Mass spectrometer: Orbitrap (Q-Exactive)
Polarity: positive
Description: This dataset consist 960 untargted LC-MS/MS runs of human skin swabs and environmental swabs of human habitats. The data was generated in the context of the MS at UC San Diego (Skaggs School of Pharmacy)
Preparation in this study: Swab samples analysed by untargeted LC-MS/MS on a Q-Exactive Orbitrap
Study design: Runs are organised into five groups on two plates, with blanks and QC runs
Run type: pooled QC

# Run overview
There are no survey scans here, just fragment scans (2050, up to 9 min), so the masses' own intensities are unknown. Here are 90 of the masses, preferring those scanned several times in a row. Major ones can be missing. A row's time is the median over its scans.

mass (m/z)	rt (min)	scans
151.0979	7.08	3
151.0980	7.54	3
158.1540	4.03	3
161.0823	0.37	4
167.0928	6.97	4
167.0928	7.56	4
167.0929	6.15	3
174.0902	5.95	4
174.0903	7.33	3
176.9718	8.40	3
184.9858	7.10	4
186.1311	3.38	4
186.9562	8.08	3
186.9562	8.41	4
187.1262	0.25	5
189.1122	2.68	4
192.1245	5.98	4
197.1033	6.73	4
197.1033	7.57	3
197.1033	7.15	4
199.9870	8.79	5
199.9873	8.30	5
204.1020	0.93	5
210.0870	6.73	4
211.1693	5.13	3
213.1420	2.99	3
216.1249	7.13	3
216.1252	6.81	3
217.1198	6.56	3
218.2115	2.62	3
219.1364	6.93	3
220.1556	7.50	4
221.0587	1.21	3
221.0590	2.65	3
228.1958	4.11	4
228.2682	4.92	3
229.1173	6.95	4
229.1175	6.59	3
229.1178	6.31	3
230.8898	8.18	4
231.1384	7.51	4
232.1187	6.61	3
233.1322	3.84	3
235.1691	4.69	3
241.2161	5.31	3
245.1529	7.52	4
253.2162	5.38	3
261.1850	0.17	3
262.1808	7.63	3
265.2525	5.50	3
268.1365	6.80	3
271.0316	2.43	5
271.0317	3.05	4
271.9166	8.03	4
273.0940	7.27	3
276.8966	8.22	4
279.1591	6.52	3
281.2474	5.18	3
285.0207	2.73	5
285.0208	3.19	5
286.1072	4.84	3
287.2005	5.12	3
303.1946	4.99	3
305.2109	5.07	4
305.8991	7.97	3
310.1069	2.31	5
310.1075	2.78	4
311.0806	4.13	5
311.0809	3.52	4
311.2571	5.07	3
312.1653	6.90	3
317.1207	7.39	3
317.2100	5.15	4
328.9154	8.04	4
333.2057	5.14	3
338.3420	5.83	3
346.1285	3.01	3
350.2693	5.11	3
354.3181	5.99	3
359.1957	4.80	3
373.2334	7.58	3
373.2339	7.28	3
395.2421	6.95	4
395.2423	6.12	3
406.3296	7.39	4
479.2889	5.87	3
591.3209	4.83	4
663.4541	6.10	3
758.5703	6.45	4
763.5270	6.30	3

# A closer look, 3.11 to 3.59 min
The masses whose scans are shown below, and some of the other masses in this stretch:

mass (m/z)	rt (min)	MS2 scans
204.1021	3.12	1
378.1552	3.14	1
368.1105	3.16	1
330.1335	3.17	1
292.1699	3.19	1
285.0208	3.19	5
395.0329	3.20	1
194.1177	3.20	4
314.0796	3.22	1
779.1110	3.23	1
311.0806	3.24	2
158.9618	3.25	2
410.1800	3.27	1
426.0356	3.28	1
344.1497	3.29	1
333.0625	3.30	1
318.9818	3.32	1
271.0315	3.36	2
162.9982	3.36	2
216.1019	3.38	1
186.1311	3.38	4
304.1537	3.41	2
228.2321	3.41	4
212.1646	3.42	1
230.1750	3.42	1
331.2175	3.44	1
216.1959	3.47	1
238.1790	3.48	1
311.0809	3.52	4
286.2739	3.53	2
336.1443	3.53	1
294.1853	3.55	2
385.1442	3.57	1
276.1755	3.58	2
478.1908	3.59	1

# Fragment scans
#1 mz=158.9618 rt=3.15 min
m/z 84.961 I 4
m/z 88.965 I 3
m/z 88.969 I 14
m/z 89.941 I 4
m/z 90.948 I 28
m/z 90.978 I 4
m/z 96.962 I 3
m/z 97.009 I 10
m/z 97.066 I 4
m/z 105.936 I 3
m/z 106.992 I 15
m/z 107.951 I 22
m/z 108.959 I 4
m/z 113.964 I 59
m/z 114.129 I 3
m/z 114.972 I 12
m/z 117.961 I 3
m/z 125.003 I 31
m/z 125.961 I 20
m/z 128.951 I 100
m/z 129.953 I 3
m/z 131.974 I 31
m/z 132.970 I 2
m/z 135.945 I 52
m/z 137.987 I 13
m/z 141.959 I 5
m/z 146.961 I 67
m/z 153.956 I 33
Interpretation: Reads as salt cluster ion. (p = 0.80)

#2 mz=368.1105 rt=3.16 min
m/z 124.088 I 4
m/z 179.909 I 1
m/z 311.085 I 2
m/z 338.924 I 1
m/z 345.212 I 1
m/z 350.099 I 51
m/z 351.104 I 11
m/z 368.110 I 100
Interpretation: The ion is C18H19NNaO6+. Another ion of the same compound would help confirm this.

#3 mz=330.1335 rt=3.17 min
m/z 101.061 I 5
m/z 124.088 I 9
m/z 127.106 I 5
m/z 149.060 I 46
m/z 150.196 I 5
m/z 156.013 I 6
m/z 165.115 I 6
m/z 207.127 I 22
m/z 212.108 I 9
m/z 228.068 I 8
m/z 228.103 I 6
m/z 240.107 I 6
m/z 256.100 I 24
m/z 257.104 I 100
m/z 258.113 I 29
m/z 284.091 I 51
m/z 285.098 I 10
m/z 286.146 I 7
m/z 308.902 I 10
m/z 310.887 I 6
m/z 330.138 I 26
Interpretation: Likely formula C18H19NO5 ([M+H]+, ion C18H20NO5+). (p = 0.75).
Peak assignments:
m/z 330.138 C18H20NO5+ precursor
m/z 258.113 C15H16NO3+
m/z 257.104 C15H15NO3+•
m/z 228.103 C14H14NO2+
m/z 212.108 C14H14NO+
m/z 149.060 C9H9O2+

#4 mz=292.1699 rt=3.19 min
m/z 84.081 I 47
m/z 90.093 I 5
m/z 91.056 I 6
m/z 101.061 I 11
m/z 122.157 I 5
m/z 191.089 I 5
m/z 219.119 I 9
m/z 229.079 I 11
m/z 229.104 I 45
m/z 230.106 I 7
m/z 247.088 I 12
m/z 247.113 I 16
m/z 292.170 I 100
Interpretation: Mass differences fit C2H7N to 247.113. Small ions: 84.081 C5H10N+. Commonly read as 84.081 (lysine or pipecolate immonium), though other structures fit.

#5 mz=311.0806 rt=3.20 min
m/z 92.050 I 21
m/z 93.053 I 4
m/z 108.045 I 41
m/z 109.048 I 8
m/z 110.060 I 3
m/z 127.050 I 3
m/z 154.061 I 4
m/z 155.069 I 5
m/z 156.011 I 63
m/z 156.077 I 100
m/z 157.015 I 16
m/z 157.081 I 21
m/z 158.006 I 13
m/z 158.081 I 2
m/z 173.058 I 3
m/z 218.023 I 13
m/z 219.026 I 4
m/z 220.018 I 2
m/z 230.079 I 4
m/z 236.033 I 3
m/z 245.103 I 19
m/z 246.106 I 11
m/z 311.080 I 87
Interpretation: Likely Sulfadimethoxine, COc1cc(NS(=O)(=O)c2ccc(N)cc2)nc(OC)n1 (C12H14N4O4S, [M+H]+). (p = 0.79).
Peak assignments:
m/z 311.080 C12H15N4O4S+ precursor
m/z 245.103 C12H13N4O2+
m/z 218.023 C6H8N3O4S+ from *S(=O)(=O)Nc1cc(OC)nc(OC)n1
m/z 156.077 C6H10N3O2+ from *Nc1cc(OC)nc(OC)n1
m/z 156.011 C6H6NO2S+ from *S(=O)(=O)c1ccc(N)cc1
m/z 108.045 C6H6NO+
m/z 92.050 C6H6N+ from *c1ccc(N)cc1
Ranked candidates for C12H14N4O4S [M+H]+:
Sulfadimethoxine, COc1cc(NS(=O)(=O)c2ccc(N)cc2)nc(OC)n1: 79%
sulphamoprine, COc1cc(OC)nc(NS(=O)(=O)c2ccc(N)cc2)n1: 9%
Sulfadoxine, COc1ncnc(NS(=O)(=O)c2ccc(N)cc2)c1OC: 5%
not listed: 7%

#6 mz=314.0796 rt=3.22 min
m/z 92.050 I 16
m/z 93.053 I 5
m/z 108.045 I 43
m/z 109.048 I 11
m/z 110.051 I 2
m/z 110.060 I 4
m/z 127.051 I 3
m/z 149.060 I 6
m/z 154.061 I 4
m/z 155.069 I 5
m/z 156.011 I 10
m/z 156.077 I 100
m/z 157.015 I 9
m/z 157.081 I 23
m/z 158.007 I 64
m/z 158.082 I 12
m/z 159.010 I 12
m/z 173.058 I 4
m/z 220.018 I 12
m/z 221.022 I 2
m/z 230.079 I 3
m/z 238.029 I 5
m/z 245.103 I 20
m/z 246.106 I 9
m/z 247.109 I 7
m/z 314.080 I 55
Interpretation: Small ions: 156.077 C6H10N3O2+, 108.045 C6H6NO+, 92.050 C6H6N+.

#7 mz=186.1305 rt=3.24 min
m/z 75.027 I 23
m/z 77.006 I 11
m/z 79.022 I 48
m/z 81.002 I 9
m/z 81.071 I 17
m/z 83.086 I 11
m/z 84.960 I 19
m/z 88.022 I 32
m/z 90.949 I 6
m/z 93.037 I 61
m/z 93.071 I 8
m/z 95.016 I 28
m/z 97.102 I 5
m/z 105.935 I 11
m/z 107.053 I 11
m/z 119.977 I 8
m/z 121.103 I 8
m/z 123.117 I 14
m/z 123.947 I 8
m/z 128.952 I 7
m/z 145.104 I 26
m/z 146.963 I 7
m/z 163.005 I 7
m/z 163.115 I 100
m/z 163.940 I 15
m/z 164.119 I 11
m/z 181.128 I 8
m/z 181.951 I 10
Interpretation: Tentative composition C10H20NS+. Some main peaks are unassigned, so the spectrum may be mixed.

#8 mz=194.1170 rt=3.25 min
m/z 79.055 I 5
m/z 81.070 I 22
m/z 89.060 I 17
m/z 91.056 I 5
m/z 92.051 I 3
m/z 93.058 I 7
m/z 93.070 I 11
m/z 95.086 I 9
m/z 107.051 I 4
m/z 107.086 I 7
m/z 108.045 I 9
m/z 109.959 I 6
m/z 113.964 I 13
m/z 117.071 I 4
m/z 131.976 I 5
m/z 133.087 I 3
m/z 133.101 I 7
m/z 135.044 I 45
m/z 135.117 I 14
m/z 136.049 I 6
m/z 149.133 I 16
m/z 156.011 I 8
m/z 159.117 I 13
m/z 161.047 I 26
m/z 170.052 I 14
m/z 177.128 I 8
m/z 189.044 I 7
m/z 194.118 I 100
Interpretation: The ion is C11H16NO2+. A better scan would help confirm this. (p = 0.95).
Peak assignments:
m/z 194.118 C11H16NO2+ precursor
m/z 135.117 C10H15+
m/z 135.044 C8H7O2+
m/z 133.101 C10H13+
m/z 108.045 C6H6NO+
m/z 107.086 C8H11+
m/z 95.086 C7H11+
m/z 93.070 C7H9+
m/z 93.058 C6H7N+•
m/z 81.070 C6H9+
m/z 79.055 C6H7+

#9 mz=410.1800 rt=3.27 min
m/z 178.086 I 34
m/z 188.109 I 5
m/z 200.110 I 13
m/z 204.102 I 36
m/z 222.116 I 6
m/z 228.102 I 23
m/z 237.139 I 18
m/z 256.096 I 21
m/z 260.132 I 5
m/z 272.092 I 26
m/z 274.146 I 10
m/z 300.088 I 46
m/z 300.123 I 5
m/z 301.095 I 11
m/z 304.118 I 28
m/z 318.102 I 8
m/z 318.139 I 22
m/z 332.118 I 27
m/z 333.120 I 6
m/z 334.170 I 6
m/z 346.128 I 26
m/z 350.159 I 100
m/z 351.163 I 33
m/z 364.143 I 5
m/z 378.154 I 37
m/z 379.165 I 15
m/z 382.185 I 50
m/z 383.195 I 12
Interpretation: Mass differences fit CO to 382.185, CH4O to 378.154, C2H4O2 to 350.159.

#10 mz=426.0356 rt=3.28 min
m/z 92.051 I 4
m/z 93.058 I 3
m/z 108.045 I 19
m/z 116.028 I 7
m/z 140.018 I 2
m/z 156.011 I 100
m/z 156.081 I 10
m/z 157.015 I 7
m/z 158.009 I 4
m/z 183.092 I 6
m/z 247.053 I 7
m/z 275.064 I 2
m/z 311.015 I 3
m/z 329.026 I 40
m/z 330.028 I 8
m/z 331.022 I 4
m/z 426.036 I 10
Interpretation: Likely formula C15H15N5O4S3 ([M+H]+, ion C15H16N5O4S3+). (p = 0.99).
Peak assignments:
m/z 426.036 C15H16N5O4S3+ precursor
m/z 329.026 C10H11N5O4S2+•
m/z 156.081 C11H10N+
m/z 156.011 C6H6NO2S+
m/z 116.028 C3H6N3S+
m/z 108.045 C6H6NO+
Ranked candidates for C15H15N5O4S3 [M+H]+:
Cc1nnc(NS(=O)(=O)c2ccc(NS(=O)(=O)c3ccc(N)cc3)cc2)s1 (in silico): 22%
not listed: 78%

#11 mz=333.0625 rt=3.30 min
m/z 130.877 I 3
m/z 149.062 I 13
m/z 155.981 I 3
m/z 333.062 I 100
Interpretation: Appears at about the same time as scan 5, and the two masses fit one molecule, C12H14N4O4S, as [M+H]+ there and [M+Na]+ here. Likely Sulfadimethoxine, COc1cc(NS(=O)(=O)c2ccc(N)cc2)nc(OC)n1 (C12H14N4O4S, [M+Na]+). Another ion of the same compound would help confirm this. (p = 0.74)

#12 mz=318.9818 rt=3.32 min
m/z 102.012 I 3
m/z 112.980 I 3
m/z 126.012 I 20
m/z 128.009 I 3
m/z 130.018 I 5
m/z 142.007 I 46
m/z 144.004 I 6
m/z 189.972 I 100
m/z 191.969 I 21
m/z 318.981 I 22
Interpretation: Likely formula C10H8Cl2N4O2S ([M+H]+, ion C10H9Cl2N4O2S+). (p = 0.99).
Peak assignments:
m/z 318.981 C10H9Cl2N4O2S+ precursor
m/z 189.972 C6H5ClNO2S+
m/z 142.007 C4H4N3OS+
m/z 126.012 C4H4N3S+
Ranked candidates for C10H8Cl2N4O2S [M+H]+:
Nc1ccc(S(=O)(=O)Nc2ccc(Cl)nn2)cc1Cl (in silico): 15%
Nc1ccc(S(=O)(=O)Nc2cncc(Cl)n2)cc1Cl (in silico): 5%
not listed: 80%

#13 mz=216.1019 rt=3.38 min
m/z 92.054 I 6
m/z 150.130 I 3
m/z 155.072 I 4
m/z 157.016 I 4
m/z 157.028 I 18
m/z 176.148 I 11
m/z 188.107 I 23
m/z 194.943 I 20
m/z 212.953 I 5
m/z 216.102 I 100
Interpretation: Mass differences fit CO to 188.107, C3H9N to 157.028.

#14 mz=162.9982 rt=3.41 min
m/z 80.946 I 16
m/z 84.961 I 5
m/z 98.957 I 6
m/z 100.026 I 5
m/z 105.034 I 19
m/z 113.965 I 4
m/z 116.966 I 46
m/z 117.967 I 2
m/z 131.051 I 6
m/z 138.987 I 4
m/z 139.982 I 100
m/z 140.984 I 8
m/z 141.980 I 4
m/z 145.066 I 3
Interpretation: Reads as inorganic or metal-containing ion. (p = 0.80)

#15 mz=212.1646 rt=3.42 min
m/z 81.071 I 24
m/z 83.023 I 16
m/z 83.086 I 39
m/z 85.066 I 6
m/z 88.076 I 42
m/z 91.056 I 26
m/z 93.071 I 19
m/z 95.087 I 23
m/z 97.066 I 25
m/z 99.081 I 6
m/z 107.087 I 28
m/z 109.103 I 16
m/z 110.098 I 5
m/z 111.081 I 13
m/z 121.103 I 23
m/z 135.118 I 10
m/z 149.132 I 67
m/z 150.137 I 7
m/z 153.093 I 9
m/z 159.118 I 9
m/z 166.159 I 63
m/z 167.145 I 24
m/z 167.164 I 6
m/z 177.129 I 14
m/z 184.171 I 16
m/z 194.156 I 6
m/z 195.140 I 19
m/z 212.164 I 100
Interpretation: The ion is C12H22NO2+. A better scan would help confirm this.

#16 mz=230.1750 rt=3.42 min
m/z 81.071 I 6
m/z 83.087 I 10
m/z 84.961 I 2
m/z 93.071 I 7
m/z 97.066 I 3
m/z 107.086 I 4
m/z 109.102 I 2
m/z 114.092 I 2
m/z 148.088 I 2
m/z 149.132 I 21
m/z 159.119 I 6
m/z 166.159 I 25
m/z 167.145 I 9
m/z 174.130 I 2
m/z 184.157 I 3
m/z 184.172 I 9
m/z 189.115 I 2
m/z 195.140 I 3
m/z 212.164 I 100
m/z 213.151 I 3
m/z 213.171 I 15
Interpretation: The ion is C12H24NO3+. A better scan would help confirm this. (p = 0.98).
Peak assignments:
m/z 212.164 C12H22NO2+
m/z 166.159 C11H20N+
m/z 149.132 C11H17+
m/z 81.071 C6H9+

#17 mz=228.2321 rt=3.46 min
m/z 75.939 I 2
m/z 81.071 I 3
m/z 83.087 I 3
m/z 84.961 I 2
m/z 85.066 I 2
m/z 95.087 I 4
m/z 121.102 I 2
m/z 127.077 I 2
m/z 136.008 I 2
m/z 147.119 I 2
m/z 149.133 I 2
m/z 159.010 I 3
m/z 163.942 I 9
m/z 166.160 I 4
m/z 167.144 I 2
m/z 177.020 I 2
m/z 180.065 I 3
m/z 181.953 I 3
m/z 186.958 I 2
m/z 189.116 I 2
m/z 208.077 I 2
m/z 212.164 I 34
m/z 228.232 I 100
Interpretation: Tentative composition C14H30NO+. A better scan would help confirm this.

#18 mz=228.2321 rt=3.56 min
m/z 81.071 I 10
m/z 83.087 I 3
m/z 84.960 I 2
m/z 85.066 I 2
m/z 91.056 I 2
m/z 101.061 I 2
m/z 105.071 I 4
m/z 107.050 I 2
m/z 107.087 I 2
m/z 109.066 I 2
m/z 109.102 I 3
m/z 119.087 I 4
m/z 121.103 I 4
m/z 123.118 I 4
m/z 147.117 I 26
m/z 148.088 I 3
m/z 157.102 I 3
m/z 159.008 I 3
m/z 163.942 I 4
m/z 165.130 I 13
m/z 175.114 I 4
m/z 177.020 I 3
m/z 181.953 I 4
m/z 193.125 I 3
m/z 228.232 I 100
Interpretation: The ion is C14H30NO+. A better scan would help confirm this.

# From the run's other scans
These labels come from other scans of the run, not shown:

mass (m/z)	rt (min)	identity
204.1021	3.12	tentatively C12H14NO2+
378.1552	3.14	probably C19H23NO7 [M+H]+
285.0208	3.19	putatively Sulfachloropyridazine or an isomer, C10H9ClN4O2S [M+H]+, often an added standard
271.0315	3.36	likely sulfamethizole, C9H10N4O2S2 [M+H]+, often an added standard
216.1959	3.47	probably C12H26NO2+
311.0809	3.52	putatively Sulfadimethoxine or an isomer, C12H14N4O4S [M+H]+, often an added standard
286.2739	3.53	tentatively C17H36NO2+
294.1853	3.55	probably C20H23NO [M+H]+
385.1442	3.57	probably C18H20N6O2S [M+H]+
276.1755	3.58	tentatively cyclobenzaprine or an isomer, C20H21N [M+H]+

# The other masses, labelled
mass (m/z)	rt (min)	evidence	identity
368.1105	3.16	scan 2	probably C18H19NNaO6+
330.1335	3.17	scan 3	probably C18H19NO5 [M+H]+
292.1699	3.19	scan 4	not assigned
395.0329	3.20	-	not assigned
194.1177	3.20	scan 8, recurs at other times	probably C11H16NO2+ (perhaps background, or a peak's tail)
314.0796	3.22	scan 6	not assigned
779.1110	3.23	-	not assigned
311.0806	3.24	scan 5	likely Sulfadimethoxine, C12H14N4O4S [M+H]+, often an added standard
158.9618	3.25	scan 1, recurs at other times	probably a salt cluster ion (perhaps background, or a peak's tail)
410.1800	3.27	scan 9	not assigned
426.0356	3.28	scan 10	probably C15H15N5O4S3 [M+H]+
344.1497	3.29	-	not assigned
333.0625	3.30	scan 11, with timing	probably [M+Na]+ of the molecule that gives 311.0806 (likely Sulfadimethoxine), often an added standard
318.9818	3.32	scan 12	probably C10H8Cl2N4O2S [M+H]+
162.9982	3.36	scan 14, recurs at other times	probably an inorganic or metal-containing ion (perhaps background, or a peak's tail)
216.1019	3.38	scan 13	not assigned
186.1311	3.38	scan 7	tentatively C10H20NS+ (the spectrum may be mixed)
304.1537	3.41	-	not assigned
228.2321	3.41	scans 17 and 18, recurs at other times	tentatively C14H30NO+ (perhaps background, or a peak's tail)
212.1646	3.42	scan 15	probably C12H22NO2+
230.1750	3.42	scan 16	probably C12H24NO3+
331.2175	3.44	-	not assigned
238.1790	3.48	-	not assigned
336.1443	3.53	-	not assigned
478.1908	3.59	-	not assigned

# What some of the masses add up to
- At 3.24 min, 2 masses probably come from one molecule, likely Sulfadimethoxine (C12H14N4O4S), often an added standard: 311.0806 [M+H]+ and 333.0625 [M+Na]+.